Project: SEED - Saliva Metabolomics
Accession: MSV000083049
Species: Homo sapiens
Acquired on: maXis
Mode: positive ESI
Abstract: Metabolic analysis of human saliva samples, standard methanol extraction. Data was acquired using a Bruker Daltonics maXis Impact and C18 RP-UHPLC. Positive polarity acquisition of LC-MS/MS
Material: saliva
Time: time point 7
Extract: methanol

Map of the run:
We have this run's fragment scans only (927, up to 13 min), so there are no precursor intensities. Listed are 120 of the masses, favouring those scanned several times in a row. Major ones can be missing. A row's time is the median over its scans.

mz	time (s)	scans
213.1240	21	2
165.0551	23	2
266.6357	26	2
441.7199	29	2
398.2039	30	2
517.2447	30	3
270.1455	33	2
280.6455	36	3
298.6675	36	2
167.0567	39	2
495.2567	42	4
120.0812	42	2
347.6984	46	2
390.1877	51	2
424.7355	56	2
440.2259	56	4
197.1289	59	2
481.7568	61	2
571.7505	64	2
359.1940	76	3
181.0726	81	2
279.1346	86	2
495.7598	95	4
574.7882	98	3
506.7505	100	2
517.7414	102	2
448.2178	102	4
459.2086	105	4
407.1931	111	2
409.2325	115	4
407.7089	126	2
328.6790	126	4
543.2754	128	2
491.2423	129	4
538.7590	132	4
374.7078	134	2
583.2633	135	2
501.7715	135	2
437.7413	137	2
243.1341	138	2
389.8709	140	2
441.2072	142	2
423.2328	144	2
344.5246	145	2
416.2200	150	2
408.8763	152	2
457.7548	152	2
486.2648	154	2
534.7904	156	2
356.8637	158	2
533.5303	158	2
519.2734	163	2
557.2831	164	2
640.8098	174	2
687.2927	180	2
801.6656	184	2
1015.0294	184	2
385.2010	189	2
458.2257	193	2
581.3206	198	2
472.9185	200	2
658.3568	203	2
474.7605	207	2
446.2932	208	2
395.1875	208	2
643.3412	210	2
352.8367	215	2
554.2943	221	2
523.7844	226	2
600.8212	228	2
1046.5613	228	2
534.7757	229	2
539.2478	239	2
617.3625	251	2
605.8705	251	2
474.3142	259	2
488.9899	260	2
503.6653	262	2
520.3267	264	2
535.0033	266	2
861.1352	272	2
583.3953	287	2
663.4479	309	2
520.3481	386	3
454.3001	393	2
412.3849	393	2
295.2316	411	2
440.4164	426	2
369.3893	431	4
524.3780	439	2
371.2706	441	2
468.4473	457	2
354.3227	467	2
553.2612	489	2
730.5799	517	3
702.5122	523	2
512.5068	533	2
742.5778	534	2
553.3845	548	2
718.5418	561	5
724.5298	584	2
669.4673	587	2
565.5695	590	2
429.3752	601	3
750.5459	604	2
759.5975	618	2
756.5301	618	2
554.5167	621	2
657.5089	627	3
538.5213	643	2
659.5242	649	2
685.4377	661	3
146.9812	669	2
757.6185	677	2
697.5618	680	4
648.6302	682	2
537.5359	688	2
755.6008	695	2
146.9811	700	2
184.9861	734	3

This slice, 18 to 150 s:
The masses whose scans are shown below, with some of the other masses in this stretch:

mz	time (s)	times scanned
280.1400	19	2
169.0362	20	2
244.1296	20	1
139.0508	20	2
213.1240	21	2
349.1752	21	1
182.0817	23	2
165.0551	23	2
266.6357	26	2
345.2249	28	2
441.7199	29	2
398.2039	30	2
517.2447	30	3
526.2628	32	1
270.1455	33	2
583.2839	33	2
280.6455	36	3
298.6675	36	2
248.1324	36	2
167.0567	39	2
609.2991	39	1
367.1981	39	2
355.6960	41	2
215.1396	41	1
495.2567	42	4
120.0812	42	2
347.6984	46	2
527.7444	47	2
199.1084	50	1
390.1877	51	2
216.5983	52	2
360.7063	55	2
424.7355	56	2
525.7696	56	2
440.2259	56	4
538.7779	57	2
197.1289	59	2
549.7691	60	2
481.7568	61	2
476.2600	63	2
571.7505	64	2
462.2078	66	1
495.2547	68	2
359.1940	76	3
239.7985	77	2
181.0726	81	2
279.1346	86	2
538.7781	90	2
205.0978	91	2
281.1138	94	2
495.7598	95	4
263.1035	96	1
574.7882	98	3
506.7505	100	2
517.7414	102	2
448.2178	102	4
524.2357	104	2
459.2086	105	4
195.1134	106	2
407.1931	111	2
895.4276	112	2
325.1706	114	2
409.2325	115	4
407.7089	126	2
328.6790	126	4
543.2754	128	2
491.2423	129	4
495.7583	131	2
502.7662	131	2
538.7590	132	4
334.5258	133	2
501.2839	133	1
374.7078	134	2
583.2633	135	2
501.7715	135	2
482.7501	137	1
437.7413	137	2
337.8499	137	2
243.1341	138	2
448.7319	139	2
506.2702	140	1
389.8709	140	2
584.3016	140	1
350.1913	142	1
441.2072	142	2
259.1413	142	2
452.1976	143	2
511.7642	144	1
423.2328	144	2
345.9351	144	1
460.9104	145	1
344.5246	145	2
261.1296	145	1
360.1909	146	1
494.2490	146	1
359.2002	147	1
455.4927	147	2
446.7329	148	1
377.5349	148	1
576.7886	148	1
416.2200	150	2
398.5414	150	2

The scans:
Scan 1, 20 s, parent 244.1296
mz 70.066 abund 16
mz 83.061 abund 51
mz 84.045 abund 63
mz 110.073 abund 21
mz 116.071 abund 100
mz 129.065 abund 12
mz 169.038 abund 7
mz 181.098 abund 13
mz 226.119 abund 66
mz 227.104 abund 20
The ion is C10H18N3O4+.
Peaks: 70.066: C4H8N+ (C6H10N2O4 lost) | 83.061: C4H7N2+ (C6H11NO4 lost) | 84.045: C4H6NO+ (C6H12N2O3 lost) | 116.071: C5H10NO2+ (C5H8N2O2 lost) | 181.098: C9H13N2O2+ (CH5NO2 lost) | 226.119: C10H16N3O3+ (H2O lost) | 227.104: C10H15N2O4+ (NH3 lost)

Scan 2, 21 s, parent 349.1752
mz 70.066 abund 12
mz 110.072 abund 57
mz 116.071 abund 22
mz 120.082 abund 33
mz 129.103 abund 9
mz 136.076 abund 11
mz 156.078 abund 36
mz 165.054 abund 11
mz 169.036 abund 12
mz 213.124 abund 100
Low-mass fragments fit 120.082 C8H10N+, 116.071 C5H10NO2+, 110.072 C5H8N3+, 70.066 C4H8N+. Commonly read as 120.082 (phenylalanine immonium), 110.072 (histidine immonium), though other structures fit.

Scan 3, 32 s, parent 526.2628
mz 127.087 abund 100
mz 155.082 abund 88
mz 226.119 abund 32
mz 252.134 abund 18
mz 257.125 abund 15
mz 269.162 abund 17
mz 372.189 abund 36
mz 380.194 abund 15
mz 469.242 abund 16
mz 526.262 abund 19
Likely formula C22H35N7O8 ([M+H]+, ion C22H36N7O8+). Likely class: Polypeptides.
Ranked candidates for C22H35N7O8 [M+H]+: NCC(=O)N1CCCC1C(=O)N1CCCC1C(=O)NC(CCC(N)=O)C(=O)NC(CCC(N)=O)C(=O)O (in silico), p=23% | other, p=77%
Peaks: 127.087: C6H11N2O+ | 155.082: C7H11N2O2+ | 226.119: C10H16N3O3+ | 372.189: C15H26N5O6+ (C7H10N2O2 lost) | 380.194: C17H26N5O5+ (C5H10N2O3 lost) | 469.242: C20H33N6O7+ (C2H3NO lost) | 526.262: C22H36N7O8+ (precursor)

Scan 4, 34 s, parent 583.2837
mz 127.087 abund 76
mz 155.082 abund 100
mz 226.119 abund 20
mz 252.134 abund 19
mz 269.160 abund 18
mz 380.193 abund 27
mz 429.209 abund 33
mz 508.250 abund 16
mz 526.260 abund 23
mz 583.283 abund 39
Likely formula C24H38N8O9 ([M+H]+, ion C24H39N8O9+).
Ranked candidates for C24H38N8O9 [M+H]+: NCC(=O)N1CCCC1C(=O)N1CCCC1C(=O)NC(CCC(N)=O)C(=O)NC(CCC(N)=O)C(=O)NCC(=O)O (in silico), p=17% | other, p=83%
Peaks: 127.087: C6H11N2O+ | 155.082: C7H11N2O2+ | 226.119: C10H16N3O3+ | 252.134: C10H16N6O2+• | 269.160: C11H25O7+ | 583.283: C24H39N8O9+ (precursor)

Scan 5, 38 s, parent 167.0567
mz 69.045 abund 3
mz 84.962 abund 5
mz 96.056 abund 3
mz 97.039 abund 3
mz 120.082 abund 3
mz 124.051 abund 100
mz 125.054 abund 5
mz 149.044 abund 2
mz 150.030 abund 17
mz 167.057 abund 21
Likely formula C6H6N4O2 ([M+H]+, ion C6H7N4O2+).
Ranked candidates for C6H6N4O2 [M+H]+: 7-methylxanthine, Cn1cnc2nc(O)nc(O)c21, p=12% | Cn1c(O)nc(O)c2ncnc1-2 (in silico), p=5% | other, p=83%
Peaks: 124.051: C5H6N3O+ (HNCO lost) | 150.030: C6H4N3O2+ (NH3 lost) | 167.057: C6H7N4O2+ (precursor)

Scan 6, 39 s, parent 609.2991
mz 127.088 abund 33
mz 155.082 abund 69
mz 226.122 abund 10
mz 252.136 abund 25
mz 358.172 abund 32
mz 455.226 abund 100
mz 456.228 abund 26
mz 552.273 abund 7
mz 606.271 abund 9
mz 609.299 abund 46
Likely formula C26H40N8O9 ([M+H]+, ion C26H41N8O9+). Likely class: Polypeptides.
Ranked candidates for C26H40N8O9 [M+H]+: NCC(=O)N1CCCC1C(=O)N1CCCC1C(=O)N1CCCC1C(=O)NC(CCC(N)=O)C(=O)NCC(=O)NCC(=O)O (in silico), p=20% | other, p=80%
Peaks: 127.088: C6H11N2O+ | 155.082: C7H11N2O2+ | 252.136: C12H18N3O3+ | 455.226: C19H31N6O7+ (C7H10N2O2 lost) | 609.299: C26H41N8O9+ (precursor)

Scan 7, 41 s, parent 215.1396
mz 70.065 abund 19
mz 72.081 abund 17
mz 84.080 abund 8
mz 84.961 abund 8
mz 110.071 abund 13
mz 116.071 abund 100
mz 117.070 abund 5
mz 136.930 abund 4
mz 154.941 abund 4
Tentative: Valylproline (C10H18N2O3, [M+H]+), CC(C)C(N)C(=O)N1CCCC1C(=O)O, or a close isomer.
Peaks: 70.065: C4H8N+ (C6H11NO3 lost) | 72.081: C4H10N+ (C6H9NO3 lost) | 84.080: C5H10N+ (C5H9NO3 lost) | 116.071: C5H10NO2+ (C5H9NO lost) | 117.070: C9H9+

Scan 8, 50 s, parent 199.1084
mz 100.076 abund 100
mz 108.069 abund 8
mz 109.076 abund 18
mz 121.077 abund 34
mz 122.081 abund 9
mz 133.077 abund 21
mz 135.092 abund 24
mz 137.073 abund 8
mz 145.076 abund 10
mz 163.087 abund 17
Likely formula C9H14N2O3 ([M+H]+, ion C9H15N2O3+). A better scan would help confirm this.
Peaks: 100.076: C5H10NO+ (C4H5NO2 lost) | 109.076: C6H9N2+ (C3H6O3 lost) | 121.077: C7H9N2+ (C2H6O3 lost) | 133.077: C8H9N2+ | 135.092: C8H11N2+ (CH2O2 + H2O lost) | 145.076: C9H9N2+ (3 H2O lost) | 163.087: C9H11N2O+ (2 H2O lost)

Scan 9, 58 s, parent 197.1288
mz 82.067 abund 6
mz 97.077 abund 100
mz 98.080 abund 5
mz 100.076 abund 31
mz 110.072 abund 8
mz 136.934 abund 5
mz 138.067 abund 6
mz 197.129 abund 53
The ion is C10H17N2O2+.
Peaks: 97.077: C5H9N2+ (C5H8O2 lost) | 100.076: C5H10NO+ (C5H7NO lost) | 197.129: C10H17N2O2+ (precursor)

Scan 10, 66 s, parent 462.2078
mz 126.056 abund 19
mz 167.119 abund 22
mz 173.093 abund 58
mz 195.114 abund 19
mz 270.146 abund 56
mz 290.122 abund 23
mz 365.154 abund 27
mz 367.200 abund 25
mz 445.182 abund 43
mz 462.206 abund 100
Best ion formula, uncertain: C23H32N3O5S+.
Peaks: 126.056: C6H8NO2+ | 167.119: C9H15N2O+ | 173.093: C7H13N2O3+ | 195.114: C10H15N2O2+ | 270.146: C12H20N3O4+ (C11H12OS lost) | 290.122: C16H20NO2S+ (C7H12N2O3 lost) | 365.154: C18H25N2O4S+ (C5H7NO lost) | 445.182: C23H29N2O5S+ (NH3 lost) | 462.206: C23H32N3O5S+ (precursor)

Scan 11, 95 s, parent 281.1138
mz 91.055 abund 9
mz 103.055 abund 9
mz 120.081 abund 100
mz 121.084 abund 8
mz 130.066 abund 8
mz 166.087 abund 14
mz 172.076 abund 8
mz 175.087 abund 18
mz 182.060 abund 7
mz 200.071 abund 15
[M+H]+ of Asp-Phe (C13H16N2O5); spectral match. NC(CC(=O)O)C(=O)NC(Cc1ccccc1)C(=O)O No standard was run, so an isomer is possible.
Peaks: 91.055: C7H7+ benzyl/tropylium | 103.055: C8H7+ (C5H10N2O5 lost) | 120.081: C8H10N+ phenylalanine immonium | 130.066: C9H8N+ (C4H9NO5 lost) | 166.087: C9H12NO2+ from *NC(Cc1ccccc1)C(=O)O | 172.076: C11H10NO+ (C2H7NO4 lost) | 175.087: C10H11N2O+ (C3H6O4 lost) | 182.060: C12H8NO+ | 200.071: C12H10NO2+

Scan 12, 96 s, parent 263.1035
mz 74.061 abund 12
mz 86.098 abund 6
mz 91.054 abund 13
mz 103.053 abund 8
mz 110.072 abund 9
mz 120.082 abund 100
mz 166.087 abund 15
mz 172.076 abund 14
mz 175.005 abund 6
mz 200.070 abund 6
Best ion formula, uncertain: C13H15N2O4+. Likely class: Carboxylic acids and derivatives.
Peaks: 74.061: C3H8NO+ (C10H7NO3 lost) | 120.082: C8H10N+ (C5H5NO4 lost) | 166.087: C9H12NO2+ (C4H3NO2 lost) | 172.076: C11H10NO+ (C2H5NO3 lost)

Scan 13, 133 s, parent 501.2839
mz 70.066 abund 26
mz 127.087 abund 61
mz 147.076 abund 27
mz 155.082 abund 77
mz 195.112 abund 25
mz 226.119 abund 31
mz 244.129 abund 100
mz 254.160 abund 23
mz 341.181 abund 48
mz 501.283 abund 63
Low-mass fragments fit 70.066 C4H8N+. Commonly read as 70.066 (proline immonium), though other structures fit.

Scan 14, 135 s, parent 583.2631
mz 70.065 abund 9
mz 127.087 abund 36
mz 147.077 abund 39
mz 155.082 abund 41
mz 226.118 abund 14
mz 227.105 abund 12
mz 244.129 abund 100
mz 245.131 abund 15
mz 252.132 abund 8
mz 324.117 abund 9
Low-mass fragments fit 147.077 C5H11N2O3+, 70.065 C4H8N+.

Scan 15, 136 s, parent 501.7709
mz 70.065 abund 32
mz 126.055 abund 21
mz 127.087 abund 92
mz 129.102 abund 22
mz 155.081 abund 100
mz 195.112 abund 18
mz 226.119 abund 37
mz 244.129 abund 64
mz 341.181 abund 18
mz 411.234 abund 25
Low-mass fragments fit 70.065 C4H8N+. Commonly read as 70.065 (proline immonium), though other structures fit.

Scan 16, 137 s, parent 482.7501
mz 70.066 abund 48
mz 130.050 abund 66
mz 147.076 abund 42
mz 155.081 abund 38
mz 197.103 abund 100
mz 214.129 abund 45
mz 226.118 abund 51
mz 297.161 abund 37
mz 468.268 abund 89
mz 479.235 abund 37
Low-mass fragments fit 130.050 C5H8NO3+, 70.066 C4H8N+. Commonly read as 70.066 (proline immonium), though other structures fit.

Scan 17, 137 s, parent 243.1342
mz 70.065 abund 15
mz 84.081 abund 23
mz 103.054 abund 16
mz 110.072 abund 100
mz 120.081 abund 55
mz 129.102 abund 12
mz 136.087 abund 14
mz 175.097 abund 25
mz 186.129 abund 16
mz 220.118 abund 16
Low-mass fragments fit 120.081 C8H10N+, 110.072 C5H8N3+, 103.054 C8H7+, 84.081 C5H10N+, 70.065 C4H8N+. Commonly read as 120.081 (phenylalanine immonium), 110.072 (histidine immonium), 84.081 (lysine or pipecolate immonium), though other structures fit.

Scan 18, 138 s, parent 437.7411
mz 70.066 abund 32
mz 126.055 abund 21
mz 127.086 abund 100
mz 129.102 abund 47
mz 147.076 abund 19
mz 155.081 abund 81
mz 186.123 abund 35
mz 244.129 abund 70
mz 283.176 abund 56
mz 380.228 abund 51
Low-mass fragments fit 147.076 C5H11N2O3+, 70.066 C4H8N+. Commonly read as 70.066 (proline immonium), though other structures fit.

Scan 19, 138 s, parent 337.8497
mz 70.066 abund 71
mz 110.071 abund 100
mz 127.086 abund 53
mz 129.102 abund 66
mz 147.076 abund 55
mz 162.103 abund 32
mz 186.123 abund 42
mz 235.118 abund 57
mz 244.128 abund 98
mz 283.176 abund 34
Low-mass fragments fit 110.071 C5H8N3+, 70.066 C4H8N+. Commonly read as 110.071 (histidine immonium), 70.066 (proline immonium), though other structures fit.

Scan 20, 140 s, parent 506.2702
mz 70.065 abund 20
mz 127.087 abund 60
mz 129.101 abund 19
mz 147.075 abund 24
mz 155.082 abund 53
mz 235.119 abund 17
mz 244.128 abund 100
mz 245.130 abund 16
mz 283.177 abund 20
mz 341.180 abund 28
Low-mass fragments fit 70.065 C4H8N+. Commonly read as 70.065 (proline immonium), though other structures fit.

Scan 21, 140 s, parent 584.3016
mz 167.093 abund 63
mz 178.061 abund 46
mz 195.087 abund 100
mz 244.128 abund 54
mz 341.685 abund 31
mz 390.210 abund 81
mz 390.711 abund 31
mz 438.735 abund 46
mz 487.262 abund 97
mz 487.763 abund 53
No confident match or formula.

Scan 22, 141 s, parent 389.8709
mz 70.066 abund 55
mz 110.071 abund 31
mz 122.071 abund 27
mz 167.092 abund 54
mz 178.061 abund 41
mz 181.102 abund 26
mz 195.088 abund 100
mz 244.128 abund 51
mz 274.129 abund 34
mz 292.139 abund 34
Low-mass fragments fit 122.071 C6H8N3+, 110.071 C5H8N3+, 70.066 C4H8N+. Commonly read as 110.071 (histidine immonium), 70.066 (proline immonium), though other structures fit.

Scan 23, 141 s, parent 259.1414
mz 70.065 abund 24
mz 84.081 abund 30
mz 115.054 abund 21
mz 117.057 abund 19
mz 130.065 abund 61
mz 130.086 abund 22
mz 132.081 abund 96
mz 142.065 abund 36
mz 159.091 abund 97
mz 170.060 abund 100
Low-mass fragments fit 132.081 C9H10N+, 84.081 C5H10N+, 70.065 C4H8N+. Commonly read as 84.081 (lysine or pipecolate immonium), 70.065 (proline immonium), though other structures fit.

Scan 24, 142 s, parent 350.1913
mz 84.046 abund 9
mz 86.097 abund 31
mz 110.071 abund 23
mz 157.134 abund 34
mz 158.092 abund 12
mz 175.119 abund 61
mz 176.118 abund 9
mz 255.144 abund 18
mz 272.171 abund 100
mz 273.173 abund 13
Low-mass fragments fit 86.097 C5H12N+. Commonly read as 86.097 (leucine or isoleucine immonium), though other structures fit.

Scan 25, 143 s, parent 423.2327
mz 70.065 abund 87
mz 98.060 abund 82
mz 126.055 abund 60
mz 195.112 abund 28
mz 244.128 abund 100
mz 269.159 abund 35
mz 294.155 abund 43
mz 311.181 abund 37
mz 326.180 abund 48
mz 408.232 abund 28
Low-mass fragments fit 98.060 C5H8NO+, 70.065 C4H8N+. Commonly read as 70.065 (proline immonium), though other structures fit.

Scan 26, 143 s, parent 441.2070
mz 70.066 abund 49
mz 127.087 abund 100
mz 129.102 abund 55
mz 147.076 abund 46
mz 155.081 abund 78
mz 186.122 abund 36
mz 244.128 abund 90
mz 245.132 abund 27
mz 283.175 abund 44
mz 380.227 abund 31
Low-mass fragments fit 70.066 C4H8N+. Commonly read as 70.066 (proline immonium), though other structures fit.

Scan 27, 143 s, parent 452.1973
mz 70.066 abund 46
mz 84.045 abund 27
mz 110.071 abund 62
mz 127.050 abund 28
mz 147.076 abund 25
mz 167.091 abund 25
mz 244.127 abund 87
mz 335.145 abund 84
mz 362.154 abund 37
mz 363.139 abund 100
Low-mass fragments fit 127.050 C5H7N2O2+, 110.071 C5H8N3+, 84.045 C4H6NO+, 70.066 C4H8N+. Commonly read as 110.071 (histidine immonium), 84.045 (glutamate or glutamine fragment), 70.066 (proline immonium), though other structures fit.

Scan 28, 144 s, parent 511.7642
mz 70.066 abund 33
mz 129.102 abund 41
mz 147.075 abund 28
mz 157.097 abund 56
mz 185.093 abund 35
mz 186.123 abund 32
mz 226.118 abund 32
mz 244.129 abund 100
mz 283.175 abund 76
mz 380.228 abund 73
Low-mass fragments fit 70.066 C4H8N+. Commonly read as 70.066 (proline immonium), though other structures fit.

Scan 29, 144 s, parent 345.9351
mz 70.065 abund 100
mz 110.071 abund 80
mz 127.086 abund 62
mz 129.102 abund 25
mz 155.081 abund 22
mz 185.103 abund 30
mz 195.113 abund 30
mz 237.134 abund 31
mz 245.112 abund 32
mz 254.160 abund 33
Low-mass fragments fit 110.071 C5H8N3+, 70.065 C4H8N+. Commonly read as 110.071 (histidine immonium), 70.065 (proline immonium), though other structures fit.

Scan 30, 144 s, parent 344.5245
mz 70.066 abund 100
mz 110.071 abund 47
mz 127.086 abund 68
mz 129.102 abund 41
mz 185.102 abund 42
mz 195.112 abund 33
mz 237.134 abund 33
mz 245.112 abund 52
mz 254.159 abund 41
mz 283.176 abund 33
Low-mass fragments fit 110.071 C5H8N3+, 70.066 C4H8N+. Commonly read as 110.071 (histidine immonium), 70.066 (proline immonium), though other structures fit.

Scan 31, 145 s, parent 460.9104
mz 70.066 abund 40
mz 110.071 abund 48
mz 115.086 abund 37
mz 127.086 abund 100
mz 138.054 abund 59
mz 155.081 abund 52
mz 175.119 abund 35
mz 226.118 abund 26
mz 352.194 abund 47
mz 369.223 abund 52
Low-mass fragments fit 115.086 C5H11N2O+, 110.071 C5H8N3+, 70.066 C4H8N+. Commonly read as 110.071 (histidine immonium), 70.066 (proline immonium), though other structures fit.

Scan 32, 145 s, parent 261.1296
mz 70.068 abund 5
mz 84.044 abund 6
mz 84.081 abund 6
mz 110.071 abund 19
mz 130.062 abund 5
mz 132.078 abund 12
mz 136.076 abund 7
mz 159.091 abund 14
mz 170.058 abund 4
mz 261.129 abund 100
Unassigned.

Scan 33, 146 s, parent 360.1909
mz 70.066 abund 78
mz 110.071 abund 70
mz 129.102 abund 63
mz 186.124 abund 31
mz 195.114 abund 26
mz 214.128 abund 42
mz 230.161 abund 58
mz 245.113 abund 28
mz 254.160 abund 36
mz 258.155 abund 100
Low-mass fragments fit 110.071 C5H8N3+, 70.066 C4H8N+. Commonly read as 110.071 (histidine immonium), 70.066 (proline immonium), though other structures fit.

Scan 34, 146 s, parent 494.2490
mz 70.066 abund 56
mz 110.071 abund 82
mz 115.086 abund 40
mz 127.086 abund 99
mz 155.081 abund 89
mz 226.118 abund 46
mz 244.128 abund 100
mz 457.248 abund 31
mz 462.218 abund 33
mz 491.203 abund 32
Low-mass fragments fit 115.086 C5H11N2O+, 110.071 C5H8N3+, 70.066 C4H8N+. Commonly read as 110.071 (histidine immonium), 70.066 (proline immonium), though other structures fit.

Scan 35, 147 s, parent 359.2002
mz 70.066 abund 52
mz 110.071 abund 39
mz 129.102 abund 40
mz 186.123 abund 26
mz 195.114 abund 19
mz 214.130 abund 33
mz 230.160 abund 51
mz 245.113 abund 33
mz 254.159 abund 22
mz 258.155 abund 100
Low-mass fragments fit 70.066 C4H8N+. Commonly read as 70.066 (proline immonium), though other structures fit.

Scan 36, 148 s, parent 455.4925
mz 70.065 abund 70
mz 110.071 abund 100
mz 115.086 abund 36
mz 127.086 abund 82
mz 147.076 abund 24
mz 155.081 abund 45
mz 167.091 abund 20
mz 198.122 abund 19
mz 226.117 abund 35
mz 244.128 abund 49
Low-mass fragments fit 110.071 C5H8N3+, 70.065 C4H8N+. Commonly read as 110.071 (histidine immonium), 70.065 (proline immonium), though other structures fit.

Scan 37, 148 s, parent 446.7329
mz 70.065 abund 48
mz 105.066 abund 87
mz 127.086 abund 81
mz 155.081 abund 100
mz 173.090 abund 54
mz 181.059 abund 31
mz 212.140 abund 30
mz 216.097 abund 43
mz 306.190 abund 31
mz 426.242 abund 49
Low-mass fragments fit 105.066 C3H9N2O2+, 70.065 C4H8N+. Commonly read as 70.065 (proline immonium), though other structures fit.

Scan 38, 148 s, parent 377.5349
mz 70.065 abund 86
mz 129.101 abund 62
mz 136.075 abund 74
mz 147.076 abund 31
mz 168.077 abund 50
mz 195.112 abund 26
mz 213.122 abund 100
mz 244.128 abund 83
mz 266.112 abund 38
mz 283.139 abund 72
Low-mass fragments fit 168.077 C7H10N3O2+, 70.065 C4H8N+. Commonly read as 70.065 (proline immonium), though other structures fit.

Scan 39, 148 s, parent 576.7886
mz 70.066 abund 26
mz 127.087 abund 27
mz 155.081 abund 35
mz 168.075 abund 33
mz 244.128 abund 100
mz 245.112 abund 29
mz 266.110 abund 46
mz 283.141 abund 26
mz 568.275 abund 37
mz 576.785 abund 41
Low-mass fragments fit 70.066 C4H8N+. Commonly read as 70.066 (proline immonium), though other structures fit.

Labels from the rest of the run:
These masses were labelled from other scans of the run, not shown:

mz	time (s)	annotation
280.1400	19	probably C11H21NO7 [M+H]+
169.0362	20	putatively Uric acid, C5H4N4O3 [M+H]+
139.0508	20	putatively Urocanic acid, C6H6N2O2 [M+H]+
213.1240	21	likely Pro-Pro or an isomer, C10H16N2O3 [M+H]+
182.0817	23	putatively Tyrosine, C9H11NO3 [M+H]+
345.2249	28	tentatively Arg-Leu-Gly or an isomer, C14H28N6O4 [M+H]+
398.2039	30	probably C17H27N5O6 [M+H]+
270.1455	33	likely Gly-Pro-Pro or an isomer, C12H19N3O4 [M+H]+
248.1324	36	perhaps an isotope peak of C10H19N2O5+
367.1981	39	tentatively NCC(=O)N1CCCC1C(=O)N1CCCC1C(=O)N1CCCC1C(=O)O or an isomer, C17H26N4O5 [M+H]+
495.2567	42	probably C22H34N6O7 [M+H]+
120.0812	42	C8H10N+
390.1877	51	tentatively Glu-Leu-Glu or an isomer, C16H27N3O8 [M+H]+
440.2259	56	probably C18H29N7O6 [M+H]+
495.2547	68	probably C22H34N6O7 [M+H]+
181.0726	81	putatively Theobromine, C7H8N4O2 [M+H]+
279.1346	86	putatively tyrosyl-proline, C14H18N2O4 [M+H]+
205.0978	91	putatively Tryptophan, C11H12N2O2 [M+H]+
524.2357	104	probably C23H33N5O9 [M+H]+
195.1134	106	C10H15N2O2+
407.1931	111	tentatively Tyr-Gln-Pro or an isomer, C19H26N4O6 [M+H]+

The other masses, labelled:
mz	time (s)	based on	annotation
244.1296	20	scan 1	C10H18N3O4+
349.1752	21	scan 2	no label
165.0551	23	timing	probably [M+H-NH3]+ of the molecule that gives 182.0817 (putatively Tyrosine)
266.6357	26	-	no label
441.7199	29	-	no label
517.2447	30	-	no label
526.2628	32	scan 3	probably C22H35N7O8 [M+H]+
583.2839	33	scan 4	probably C24H38N8O9 [M+H]+
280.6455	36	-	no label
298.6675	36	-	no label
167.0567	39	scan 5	probably C6H6N4O2 [M+H]+
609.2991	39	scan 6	probably C26H40N8O9 [M+H]+
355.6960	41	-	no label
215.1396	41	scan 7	tentatively Valylproline or an isomer, C10H18N2O3 [M+H]+
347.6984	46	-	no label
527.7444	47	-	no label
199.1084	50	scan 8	probably C9H14N2O3 [M+H]+
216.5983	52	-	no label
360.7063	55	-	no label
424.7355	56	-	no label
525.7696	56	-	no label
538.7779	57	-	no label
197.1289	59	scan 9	C10H17N2O2+
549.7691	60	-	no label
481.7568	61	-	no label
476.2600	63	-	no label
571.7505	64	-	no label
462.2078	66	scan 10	tentatively C23H32N3O5S+
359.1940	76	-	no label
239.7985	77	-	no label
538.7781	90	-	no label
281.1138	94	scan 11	putatively Asp-Phe, C13H16N2O5 [M+H]+
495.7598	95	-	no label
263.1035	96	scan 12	tentatively C13H15N2O4+
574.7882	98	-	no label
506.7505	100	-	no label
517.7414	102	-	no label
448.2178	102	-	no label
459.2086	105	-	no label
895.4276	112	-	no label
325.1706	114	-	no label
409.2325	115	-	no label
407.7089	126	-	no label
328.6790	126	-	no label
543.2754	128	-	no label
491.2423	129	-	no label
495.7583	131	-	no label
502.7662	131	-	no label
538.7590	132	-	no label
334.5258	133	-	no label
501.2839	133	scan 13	no label
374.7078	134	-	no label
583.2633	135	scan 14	no label
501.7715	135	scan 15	no label
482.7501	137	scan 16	no label
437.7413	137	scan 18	no label
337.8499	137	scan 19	no label
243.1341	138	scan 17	no label
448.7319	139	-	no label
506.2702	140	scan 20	no label
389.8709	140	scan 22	no label
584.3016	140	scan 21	no label
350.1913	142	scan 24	no label
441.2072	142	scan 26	no label
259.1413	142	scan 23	no label
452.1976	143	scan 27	no label
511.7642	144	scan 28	no label
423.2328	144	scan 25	no label
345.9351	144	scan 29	no label
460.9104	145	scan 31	no label
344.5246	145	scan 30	no label
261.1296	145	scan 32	no label
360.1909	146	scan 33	no label
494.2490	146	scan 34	no label
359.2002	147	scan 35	no label
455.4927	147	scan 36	no label
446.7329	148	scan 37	no label
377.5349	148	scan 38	no label
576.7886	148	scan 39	no label
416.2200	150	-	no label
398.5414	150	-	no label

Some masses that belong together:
- At 23 s, 2 masses probably come from one molecule, putatively Tyrosine (C9H11NO3): 182.0817 [M+H]+ and 165.0551 [M+H-NH3]+.